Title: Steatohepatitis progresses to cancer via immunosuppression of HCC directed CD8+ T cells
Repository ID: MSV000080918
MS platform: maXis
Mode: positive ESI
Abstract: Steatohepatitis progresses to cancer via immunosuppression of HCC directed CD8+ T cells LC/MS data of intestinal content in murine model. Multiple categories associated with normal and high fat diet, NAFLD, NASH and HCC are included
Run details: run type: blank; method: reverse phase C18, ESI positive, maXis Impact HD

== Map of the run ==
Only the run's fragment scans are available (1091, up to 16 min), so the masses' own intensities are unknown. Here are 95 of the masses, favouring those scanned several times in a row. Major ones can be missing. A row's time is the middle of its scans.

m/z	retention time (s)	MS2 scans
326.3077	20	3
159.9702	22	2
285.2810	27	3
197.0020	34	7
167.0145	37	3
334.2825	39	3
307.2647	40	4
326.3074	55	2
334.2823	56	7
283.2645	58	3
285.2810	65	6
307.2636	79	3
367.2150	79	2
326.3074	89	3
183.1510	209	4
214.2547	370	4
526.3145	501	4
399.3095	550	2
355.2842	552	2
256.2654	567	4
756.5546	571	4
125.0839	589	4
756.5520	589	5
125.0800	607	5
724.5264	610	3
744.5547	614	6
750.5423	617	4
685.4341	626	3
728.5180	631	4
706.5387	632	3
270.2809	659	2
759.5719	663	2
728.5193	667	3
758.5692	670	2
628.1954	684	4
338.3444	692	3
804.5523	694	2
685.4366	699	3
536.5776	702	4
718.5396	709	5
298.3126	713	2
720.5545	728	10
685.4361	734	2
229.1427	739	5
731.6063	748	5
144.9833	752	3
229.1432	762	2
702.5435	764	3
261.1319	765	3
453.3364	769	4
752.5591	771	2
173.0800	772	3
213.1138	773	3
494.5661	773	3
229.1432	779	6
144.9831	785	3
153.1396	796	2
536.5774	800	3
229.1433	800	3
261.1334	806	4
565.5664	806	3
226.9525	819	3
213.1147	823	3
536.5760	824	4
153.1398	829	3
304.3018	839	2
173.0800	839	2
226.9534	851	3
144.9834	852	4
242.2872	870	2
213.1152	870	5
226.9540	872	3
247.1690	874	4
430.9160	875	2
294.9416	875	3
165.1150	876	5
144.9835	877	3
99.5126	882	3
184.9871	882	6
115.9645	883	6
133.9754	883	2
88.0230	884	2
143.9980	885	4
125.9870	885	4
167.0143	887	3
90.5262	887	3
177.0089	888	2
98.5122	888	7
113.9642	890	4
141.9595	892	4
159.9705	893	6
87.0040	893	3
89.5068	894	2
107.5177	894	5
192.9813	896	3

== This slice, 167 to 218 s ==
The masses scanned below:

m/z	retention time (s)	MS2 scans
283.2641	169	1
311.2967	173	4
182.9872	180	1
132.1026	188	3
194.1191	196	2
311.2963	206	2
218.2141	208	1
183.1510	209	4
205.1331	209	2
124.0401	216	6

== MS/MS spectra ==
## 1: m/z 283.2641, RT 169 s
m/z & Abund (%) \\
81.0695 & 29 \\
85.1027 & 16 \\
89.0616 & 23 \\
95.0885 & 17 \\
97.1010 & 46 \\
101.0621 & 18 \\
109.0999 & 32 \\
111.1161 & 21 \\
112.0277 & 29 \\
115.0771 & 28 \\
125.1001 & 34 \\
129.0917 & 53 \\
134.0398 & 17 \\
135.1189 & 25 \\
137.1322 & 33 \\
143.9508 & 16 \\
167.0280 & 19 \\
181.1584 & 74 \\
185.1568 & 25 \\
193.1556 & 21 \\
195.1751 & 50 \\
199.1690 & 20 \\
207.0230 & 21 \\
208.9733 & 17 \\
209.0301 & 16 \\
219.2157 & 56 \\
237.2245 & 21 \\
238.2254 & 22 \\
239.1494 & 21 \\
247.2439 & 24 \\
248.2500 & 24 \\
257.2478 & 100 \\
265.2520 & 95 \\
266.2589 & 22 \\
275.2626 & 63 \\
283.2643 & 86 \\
The ion is C18H35O2+. Estimated probability 0.90.
Peaks: 81.0695 = C6H9+; 85.1027 = C6H13+; 97.1010 = C7H13+; 109.0999 = C8H13+; 111.1161 = C8H15+; 129.0917 = C7H13O2+; 137.1322 = C10H17+; 181.1584 = C12H21O+; 195.1751 = C13H23O+ loss of C5H12O; 199.1690 = C12H23O2+ loss of C6H12; 247.2439 = C18H31+ loss of 2 H2O; 257.2478 = C16H33O2+ loss of C2H2; 265.2520 = C18H33O+ loss of H2O; 283.2643 = C18H35O2+ precursor

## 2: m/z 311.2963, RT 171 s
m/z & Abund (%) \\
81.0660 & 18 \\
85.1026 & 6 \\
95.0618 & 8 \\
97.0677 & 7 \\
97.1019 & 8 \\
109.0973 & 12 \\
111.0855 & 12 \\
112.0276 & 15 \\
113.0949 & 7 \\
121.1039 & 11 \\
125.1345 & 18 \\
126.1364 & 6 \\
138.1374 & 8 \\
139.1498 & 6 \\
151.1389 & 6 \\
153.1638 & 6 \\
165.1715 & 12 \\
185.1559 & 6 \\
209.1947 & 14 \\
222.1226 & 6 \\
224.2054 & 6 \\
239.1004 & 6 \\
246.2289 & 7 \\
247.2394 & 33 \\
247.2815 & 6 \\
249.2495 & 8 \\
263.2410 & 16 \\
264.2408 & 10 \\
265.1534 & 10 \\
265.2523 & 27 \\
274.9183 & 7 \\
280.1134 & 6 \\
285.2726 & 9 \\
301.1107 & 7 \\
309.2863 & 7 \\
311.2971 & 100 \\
Likely formula C20H38O2 ([M+H]+, ion C20H39O2+).

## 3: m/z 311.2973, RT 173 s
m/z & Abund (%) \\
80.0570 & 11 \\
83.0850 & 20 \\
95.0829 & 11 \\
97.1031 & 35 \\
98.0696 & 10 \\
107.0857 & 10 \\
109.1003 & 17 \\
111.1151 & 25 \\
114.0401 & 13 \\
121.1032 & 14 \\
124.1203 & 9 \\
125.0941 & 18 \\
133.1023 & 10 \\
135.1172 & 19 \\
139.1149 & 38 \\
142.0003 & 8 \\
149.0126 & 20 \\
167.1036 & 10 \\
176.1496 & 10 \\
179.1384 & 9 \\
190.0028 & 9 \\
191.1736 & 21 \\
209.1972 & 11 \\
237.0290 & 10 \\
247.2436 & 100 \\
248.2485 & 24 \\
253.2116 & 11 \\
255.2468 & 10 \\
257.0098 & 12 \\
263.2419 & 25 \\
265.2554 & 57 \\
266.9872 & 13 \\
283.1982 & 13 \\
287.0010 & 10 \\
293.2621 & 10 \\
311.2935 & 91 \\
Best ion formula, uncertain: C20H39O2+.

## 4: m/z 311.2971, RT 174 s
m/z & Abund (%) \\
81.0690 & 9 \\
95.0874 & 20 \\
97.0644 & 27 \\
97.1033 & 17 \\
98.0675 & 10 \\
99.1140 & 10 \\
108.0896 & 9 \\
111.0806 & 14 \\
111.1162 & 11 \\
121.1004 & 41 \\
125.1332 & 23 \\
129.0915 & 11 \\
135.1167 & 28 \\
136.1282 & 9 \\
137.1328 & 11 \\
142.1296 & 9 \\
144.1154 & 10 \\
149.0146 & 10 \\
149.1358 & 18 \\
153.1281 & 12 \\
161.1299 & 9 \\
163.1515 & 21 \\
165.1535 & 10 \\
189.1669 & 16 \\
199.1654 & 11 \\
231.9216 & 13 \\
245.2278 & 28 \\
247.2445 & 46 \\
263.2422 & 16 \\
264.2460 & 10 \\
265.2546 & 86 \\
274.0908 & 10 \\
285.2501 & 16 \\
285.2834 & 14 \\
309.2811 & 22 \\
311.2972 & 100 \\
Likely the lipid FA 18:1 ethyl ester (C20H38O2, [M+H]+). Estimated probability 0.75.
Peaks: 81.0690 = C6H9+; 97.0644 = C6H9O+; 111.0806 = C7H11O+; 111.1162 = C8H15+; 121.1004 = C9H13+; 125.1332 = C9H17+; 129.0915 = C7H13O2+; 135.1167 = C10H15+; 137.1328 = C10H17+; 153.1281 = C10H17O+; 245.2278 = C18H29+; 247.2445 = C18H31+; 265.2546 = C18H33O+ loss of C2H6O; 311.2972 = C20H39O2+ precursor

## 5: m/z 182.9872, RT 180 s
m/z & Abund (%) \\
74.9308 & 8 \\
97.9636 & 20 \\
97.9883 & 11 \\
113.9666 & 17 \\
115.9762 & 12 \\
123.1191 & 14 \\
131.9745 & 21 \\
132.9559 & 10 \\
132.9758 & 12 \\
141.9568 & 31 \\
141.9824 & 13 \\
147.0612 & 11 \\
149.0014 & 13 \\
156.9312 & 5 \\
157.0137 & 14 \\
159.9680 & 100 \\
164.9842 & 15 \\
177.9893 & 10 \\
Likely inorganic or metal-containing ion. This scan alone may not settle the call. Estimated probability 0.65.

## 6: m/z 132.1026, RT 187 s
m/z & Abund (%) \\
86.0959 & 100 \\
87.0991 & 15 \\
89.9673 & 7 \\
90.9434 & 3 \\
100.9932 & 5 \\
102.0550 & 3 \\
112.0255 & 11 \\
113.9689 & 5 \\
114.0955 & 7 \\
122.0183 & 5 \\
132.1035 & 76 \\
Losses from the precursor: CH2O2 to 86.0959. By mass alone: 86.0959 C5H12N+. Commonly read as 86.0959 (leucine or isoleucine immonium), though other structures fit. Tentative formulas, best first: C6H14NO2+ 0.62. Top candidate: [M+H]+ of C6H13NO2.

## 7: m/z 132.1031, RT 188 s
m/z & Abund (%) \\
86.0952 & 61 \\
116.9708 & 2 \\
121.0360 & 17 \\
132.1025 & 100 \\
Likely formula C6H13NO2 ([M+H]+, ion C6H14NO2+). Estimated probability 0.84.
Peaks: 86.0952 = C5H12N+ loss of CH2O2; 132.1025 = C6H14NO2+ precursor

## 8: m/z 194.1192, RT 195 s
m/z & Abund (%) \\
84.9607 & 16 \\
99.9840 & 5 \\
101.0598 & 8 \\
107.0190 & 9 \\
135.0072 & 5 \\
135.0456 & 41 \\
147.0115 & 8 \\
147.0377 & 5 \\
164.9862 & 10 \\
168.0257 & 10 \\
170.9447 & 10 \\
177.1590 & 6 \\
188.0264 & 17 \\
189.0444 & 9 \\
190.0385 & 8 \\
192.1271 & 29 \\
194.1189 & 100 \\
Best ion formula, uncertain: C11H16NO2+. This scan alone may not settle the call.

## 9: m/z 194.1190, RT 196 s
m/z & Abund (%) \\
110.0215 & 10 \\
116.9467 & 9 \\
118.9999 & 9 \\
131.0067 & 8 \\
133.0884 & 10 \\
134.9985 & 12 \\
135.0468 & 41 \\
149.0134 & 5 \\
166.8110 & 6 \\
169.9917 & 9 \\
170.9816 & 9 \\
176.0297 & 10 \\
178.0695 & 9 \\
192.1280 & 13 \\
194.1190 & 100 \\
Best ion formula, uncertain: C11H16NO2+. This scan alone may not settle the call.

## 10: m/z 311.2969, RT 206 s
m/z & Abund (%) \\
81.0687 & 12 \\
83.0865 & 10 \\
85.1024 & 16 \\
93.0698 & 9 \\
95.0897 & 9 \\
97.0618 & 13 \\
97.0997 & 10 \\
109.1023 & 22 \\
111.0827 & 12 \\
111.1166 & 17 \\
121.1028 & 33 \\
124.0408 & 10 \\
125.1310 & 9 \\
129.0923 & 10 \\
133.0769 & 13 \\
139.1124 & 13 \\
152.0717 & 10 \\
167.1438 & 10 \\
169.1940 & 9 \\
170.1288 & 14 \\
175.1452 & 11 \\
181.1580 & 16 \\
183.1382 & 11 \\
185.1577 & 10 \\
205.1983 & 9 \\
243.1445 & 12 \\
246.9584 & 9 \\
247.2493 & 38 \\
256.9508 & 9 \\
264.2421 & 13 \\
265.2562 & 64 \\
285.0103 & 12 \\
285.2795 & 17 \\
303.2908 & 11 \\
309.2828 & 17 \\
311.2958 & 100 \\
Best ion formula, uncertain: C20H39O2+.

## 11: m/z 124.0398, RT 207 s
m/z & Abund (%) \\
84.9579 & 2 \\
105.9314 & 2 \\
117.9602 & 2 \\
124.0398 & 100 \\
The ion is C6H6NO2+. This scan alone may not settle the call.

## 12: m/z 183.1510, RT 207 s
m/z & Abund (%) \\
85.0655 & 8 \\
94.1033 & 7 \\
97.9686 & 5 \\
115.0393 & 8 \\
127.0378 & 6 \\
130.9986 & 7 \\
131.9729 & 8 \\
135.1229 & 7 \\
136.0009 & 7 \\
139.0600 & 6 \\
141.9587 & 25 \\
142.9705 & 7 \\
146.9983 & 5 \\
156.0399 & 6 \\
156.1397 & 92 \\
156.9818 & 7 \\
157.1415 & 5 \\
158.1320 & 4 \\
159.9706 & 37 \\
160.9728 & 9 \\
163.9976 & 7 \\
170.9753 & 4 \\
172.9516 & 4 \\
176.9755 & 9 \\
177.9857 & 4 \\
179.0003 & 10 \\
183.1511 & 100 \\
Likely formula C10H18N2O ([M+H]+, ion C10H19N2O+). This scan alone may not settle the call. Estimated probability 0.83.
Peaks: 85.0655 = C5H9O+ loss of C5H10N2; 156.1397 = C9H18NO+ loss of HCN; 183.1511 = C10H19N2O+ precursor

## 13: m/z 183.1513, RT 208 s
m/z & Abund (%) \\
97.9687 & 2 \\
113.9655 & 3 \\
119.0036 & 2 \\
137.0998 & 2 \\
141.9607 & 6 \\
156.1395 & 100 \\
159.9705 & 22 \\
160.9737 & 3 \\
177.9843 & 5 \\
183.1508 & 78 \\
Likely formula C10H18N2O ([M+H]+, ion C10H19N2O+). This scan alone may not settle the call. Estimated probability 0.75.
Peaks: 156.1395 = C9H18NO+ loss of HCN; 183.1508 = C10H19N2O+ precursor

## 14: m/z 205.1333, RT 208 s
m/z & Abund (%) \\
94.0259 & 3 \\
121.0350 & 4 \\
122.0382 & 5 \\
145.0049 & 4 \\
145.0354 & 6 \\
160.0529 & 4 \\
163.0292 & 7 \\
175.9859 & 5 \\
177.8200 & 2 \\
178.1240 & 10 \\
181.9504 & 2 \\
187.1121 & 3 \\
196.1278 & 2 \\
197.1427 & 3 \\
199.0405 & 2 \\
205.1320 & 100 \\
Elutes with scan 12, and the two masses fit one molecule, C10H18N2O, as [M+H]+ there and [M+Na]+ here. So this ion is probably C10H18N2NaO+.

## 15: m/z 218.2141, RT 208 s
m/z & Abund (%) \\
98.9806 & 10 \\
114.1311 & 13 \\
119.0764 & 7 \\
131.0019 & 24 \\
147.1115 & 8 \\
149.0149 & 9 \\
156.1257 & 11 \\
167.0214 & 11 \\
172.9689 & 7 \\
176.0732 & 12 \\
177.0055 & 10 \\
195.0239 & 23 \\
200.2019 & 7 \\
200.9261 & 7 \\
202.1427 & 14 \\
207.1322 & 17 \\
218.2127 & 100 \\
Best ion formula, uncertain: C12H28NO2+. This scan alone may not settle the call. Some main peaks are unassigned, so the spectrum may be mixed.

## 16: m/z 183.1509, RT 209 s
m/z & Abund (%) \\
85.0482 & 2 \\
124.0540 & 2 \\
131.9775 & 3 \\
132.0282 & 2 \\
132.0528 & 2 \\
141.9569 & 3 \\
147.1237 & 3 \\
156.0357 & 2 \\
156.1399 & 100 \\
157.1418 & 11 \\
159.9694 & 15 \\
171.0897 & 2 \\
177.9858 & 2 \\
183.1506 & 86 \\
Likely formula C10H18N2O ([M+H]+, ion C10H19N2O+). This scan alone may not settle the call. Estimated probability 0.83.
Peaks: 156.1399 = C9H18NO+ loss of HCN; 183.1506 = C10H19N2O+ precursor

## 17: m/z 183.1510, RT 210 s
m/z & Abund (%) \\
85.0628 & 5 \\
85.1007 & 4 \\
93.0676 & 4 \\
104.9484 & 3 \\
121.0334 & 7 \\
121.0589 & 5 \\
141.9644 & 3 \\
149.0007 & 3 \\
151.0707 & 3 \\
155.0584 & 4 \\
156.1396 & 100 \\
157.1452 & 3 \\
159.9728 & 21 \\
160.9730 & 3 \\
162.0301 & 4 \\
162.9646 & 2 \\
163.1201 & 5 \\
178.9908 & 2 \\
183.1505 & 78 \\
Likely formula C10H18N2O ([M+H]+, ion C10H19N2O+). This scan alone may not settle the call. Estimated probability 0.89.
Peaks: 156.1396 = C9H18NO+ loss of HCN; 183.1505 = C10H19N2O+ precursor

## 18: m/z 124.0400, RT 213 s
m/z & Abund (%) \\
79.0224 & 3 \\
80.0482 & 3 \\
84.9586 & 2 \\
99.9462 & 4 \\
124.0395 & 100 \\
Best ion formula, uncertain: C6H6NO2+.

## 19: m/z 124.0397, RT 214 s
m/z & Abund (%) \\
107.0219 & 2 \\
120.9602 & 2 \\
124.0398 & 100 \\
The ion is C6H6NO2+. This scan alone may not settle the call.

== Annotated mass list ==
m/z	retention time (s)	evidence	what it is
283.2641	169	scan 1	C18H35O2+
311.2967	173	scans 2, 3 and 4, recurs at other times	likely FA 18:1 ethyl ester, C20H38O2 [M+H]+ (perhaps background, or a peak's tail)
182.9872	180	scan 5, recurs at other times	probably an inorganic or metal-containing ion (perhaps background, or a peak's tail)
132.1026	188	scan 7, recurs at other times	probably C6H13NO2 [M+H]+ (perhaps background, or a peak's tail)
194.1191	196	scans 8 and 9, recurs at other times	tentatively C11H16NO2+ (perhaps background, or a peak's tail)
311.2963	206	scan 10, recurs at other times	tentatively C20H39O2+ (perhaps background, or a peak's tail)
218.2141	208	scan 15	tentatively C12H28NO2+ (the spectrum may be mixed)
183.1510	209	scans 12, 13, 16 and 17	probably C10H18N2O [M+H]+
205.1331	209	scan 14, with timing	probably [M+Na]+ of the molecule that gives 183.1510 (C10H18N2O)
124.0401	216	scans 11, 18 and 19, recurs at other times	probably C6H6NO2+ (perhaps background, or a peak's tail)

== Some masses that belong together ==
- At 209 s, 2 masses probably come from one molecule, C10H18N2O: 183.1510 [M+H]+ and 205.1331 [M+Na]+.